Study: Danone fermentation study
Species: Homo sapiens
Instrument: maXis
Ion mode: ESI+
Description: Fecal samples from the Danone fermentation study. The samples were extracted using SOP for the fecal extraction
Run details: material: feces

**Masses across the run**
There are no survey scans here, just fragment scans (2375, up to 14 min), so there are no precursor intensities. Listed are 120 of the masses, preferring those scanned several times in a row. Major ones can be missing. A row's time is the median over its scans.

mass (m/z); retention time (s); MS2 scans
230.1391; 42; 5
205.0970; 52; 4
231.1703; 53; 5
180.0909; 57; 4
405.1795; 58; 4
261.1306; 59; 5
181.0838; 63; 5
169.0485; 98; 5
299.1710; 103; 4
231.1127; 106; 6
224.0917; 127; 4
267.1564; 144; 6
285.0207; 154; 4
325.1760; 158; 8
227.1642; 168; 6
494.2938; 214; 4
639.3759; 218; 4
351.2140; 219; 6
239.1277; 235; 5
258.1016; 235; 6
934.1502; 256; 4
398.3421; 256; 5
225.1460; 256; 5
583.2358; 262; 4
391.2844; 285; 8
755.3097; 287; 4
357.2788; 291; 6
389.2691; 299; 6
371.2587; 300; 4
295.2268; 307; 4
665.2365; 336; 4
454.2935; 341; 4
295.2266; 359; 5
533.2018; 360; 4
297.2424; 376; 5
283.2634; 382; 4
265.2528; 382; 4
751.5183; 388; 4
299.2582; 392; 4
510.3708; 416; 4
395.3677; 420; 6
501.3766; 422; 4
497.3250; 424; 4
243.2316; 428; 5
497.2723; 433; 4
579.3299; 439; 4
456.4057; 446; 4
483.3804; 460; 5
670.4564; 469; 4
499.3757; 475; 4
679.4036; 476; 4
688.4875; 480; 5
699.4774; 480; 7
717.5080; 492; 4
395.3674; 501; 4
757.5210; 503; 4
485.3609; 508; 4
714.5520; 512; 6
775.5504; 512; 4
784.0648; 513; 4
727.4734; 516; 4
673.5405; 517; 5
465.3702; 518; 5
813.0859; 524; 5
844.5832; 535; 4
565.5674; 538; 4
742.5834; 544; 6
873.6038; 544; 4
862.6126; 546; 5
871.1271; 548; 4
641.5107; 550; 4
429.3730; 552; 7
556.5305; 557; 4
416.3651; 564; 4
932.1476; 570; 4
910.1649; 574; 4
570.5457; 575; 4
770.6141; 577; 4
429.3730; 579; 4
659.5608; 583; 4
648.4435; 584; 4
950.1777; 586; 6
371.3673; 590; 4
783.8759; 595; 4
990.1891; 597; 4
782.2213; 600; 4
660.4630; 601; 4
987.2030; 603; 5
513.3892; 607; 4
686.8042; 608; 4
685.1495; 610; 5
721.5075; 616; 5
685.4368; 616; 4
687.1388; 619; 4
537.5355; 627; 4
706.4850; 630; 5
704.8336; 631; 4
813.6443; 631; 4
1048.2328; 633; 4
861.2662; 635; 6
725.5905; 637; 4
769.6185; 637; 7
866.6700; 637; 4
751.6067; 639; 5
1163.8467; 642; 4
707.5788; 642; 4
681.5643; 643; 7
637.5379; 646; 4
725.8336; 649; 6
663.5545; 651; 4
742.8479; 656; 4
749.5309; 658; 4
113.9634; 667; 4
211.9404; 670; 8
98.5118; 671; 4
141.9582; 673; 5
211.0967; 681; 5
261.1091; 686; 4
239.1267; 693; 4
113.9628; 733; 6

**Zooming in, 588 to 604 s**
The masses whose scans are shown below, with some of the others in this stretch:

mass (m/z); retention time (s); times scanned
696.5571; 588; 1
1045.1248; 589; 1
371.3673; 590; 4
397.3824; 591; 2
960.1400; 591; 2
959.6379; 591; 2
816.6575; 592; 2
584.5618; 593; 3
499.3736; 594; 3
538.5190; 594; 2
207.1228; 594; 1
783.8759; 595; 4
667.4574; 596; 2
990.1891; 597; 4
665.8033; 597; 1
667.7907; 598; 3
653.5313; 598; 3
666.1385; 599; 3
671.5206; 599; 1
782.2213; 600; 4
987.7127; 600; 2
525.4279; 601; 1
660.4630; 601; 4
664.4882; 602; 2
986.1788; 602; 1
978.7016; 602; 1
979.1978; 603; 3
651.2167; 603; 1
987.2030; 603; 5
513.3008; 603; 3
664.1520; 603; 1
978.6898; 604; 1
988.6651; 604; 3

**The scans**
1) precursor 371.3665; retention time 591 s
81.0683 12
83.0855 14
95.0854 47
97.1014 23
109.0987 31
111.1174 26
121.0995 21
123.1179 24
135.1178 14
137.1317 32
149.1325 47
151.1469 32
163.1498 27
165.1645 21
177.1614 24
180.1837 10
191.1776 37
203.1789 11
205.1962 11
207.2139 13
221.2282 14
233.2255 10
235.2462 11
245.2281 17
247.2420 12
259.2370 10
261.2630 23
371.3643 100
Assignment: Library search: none. Formula: undetermined. Low-mass fragments fit 149.1325 C11H17+, 97.1014 C7H13+, 95.0854 C7H11+, 83.0855 C6H11+.

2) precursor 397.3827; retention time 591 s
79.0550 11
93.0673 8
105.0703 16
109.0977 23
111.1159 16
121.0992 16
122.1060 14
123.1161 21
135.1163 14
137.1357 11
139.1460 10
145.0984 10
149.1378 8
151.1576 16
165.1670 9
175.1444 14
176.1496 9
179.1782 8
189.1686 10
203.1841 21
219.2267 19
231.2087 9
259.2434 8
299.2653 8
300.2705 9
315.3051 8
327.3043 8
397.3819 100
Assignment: Ion formula probably C29H49+.

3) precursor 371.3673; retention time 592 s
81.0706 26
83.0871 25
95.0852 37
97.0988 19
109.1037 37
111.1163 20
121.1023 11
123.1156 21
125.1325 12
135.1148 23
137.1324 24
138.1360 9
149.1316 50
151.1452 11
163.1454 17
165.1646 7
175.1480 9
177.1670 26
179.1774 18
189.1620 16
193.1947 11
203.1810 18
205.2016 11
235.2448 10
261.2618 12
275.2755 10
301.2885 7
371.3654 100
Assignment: The ion is C27H47+. This scan alone may not settle the call.

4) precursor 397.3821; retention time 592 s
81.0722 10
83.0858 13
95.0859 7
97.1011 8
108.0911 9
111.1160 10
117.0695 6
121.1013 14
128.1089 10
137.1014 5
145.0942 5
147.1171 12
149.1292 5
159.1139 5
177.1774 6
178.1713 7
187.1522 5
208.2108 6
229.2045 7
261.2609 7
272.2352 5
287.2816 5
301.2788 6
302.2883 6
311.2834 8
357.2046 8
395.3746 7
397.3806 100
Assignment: Ion formula probably C29H49+. This scan alone may not settle the call.

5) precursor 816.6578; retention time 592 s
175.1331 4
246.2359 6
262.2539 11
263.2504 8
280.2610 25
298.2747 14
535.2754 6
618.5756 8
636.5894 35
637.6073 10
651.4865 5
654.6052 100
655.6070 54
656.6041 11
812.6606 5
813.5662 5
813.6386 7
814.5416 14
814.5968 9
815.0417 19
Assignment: Fragment formulas: 636.5894 C40H78NO4+, 298.2747 C18H36NO2+, 175.1331 C9H19O3+. The ion is C46H90NO10+.

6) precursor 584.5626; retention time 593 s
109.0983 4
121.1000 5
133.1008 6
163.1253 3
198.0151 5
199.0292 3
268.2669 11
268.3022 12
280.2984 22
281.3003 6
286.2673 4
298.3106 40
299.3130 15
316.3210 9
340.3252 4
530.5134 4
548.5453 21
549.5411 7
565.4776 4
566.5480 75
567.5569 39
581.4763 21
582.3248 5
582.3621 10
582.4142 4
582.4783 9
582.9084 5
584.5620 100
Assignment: C36H74NO4+; most likely C36H73NO4 as [M+H]+. No structure assigned. This scan alone may not settle the call. Estimated probability 0.75.

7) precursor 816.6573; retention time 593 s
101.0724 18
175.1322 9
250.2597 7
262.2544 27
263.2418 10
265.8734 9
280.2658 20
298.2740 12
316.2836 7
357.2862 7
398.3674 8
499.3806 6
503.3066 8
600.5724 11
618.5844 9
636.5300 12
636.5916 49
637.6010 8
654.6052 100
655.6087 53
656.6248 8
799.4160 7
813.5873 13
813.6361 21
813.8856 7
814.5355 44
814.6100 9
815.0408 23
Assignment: The ion is C46H90NO10+. This scan alone may not settle the call.

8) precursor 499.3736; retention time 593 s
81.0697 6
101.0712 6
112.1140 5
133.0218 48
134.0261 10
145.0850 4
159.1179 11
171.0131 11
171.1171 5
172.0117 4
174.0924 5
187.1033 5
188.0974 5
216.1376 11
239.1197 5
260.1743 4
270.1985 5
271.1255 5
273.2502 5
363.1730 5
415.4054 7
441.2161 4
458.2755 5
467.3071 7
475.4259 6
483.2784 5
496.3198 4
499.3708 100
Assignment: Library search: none. Formula: undetermined. Low-mass fragments fit 171.1171 C13H15+, 101.0712 C4H9N2O+, 81.0697 C6H9+.

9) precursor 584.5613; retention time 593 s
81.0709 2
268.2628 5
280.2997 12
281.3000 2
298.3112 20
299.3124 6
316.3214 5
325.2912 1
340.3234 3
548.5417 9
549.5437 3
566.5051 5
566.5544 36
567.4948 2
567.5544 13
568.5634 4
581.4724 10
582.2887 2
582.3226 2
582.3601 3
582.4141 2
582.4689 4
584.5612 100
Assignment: The ion is C36H74NO4+. This scan alone may not settle the call.

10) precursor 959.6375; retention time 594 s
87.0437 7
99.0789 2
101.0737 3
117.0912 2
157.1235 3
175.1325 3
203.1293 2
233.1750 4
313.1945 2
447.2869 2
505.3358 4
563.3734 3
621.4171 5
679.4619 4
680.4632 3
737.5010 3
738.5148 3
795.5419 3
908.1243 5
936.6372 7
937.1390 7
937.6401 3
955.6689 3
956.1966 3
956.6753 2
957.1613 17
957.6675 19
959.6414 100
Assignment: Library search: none. Formula: undetermined. Low-mass fragments fit 117.0912 C6H13O2+, 87.0437 C4H7O2+.

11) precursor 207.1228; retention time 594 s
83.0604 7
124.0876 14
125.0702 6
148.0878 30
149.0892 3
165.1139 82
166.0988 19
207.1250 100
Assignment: Fragments: 165.1139 C8H13N4+, 124.0876 C6H10N3+, 83.0604 C4H7N2+. C10H15N4O+; most likely C10H14N4O as [M+H]+. No structure assigned. Estimated probability 0.81.

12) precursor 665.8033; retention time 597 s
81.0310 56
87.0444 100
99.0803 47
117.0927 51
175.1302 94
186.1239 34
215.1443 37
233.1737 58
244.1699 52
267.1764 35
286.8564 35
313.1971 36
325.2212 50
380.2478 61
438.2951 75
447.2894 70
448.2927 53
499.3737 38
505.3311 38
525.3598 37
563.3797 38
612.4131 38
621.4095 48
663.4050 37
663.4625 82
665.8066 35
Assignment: Likely inorganic or metal-containing ion. This scan alone may not settle the call. Estimated probability 0.75.

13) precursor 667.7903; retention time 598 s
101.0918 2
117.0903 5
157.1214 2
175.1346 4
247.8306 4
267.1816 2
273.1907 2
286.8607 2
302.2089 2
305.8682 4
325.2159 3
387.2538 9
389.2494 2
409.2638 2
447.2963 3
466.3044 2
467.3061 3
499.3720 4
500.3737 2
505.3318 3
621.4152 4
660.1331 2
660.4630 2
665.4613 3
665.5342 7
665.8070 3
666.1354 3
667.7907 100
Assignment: Likely inorganic or metal-containing ion. This scan alone may not settle the call. Estimated probability 0.78.

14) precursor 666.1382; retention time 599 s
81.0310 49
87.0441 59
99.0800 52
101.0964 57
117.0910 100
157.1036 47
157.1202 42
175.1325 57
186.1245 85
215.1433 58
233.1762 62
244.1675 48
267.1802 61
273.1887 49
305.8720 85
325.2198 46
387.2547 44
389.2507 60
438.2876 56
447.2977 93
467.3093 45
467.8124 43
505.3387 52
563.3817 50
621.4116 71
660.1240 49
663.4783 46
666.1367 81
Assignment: Likely inorganic or metal-containing ion. This scan alone may not settle the call. Estimated probability 0.68.

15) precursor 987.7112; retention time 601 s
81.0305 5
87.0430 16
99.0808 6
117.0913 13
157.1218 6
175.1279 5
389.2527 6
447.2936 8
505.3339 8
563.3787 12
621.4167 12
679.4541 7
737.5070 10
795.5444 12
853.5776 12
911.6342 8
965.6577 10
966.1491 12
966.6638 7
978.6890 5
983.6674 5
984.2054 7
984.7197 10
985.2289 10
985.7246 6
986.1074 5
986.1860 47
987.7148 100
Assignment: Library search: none. Formula: undetermined. Low-mass fragments fit 157.1218 C9H17O2+, 117.0913 C6H13O2+, 99.0808 C6H11O+.

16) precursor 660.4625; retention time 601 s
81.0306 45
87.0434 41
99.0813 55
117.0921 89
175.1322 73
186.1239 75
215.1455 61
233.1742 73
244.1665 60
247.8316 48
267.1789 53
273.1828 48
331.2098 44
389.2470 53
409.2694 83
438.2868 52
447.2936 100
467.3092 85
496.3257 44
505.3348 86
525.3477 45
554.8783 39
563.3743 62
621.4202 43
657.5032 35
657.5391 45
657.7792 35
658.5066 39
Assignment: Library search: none. Formula: undetermined. Low-mass fragments fit 87.0434 C4H7O2+.

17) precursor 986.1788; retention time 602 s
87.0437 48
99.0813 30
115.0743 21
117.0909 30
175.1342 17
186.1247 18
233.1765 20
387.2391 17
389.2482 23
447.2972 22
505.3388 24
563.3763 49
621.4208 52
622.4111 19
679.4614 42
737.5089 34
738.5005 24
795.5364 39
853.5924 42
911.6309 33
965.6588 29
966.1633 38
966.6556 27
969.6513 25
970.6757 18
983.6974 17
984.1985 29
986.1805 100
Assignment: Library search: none. Formula: undetermined. Low-mass fragments fit 117.0909 C6H13O2+, 87.0437 C4H7O2+.

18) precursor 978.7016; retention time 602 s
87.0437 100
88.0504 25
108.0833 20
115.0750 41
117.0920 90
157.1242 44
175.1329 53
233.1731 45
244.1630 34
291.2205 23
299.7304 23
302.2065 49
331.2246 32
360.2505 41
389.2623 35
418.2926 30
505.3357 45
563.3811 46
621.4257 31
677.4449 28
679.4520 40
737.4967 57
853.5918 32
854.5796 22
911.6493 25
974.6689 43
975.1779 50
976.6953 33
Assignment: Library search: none. Formula: undetermined. Low-mass fragments fit 115.0750 C6H11O2+, 87.0437 C4H7O2+.

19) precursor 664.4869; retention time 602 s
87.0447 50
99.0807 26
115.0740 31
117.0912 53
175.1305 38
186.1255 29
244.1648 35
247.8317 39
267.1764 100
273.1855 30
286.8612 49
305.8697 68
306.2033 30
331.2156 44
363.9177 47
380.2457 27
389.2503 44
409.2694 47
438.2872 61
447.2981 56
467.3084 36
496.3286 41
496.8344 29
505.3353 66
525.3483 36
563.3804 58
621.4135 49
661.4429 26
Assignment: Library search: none. Formula: undetermined. Low-mass fragments fit 117.0912 C6H13O2+, 99.0807 C6H11O+.

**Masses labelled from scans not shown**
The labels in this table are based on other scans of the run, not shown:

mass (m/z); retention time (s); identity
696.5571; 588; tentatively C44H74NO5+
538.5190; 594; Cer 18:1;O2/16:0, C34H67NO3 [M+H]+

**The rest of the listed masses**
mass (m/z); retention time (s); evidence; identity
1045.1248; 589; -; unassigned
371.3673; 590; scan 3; probably C27H47+
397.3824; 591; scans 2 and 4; tentatively C29H49+
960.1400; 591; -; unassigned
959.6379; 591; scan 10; unassigned
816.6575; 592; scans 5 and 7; probably C46H90NO10+
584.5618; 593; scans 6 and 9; probably C36H73NO4 [M+H]+
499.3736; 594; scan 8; unassigned
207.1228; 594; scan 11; probably C10H14N4O [M+H]+
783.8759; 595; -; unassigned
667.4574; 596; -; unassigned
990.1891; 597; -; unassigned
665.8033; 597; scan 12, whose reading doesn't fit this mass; unassigned
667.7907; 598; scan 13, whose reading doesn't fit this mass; unassigned
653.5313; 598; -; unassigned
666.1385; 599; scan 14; probably an inorganic or metal-containing ion
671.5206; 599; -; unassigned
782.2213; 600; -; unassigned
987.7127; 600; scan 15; unassigned
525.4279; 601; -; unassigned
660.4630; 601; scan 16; unassigned
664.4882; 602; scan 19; unassigned
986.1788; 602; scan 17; unassigned
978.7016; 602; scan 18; unassigned
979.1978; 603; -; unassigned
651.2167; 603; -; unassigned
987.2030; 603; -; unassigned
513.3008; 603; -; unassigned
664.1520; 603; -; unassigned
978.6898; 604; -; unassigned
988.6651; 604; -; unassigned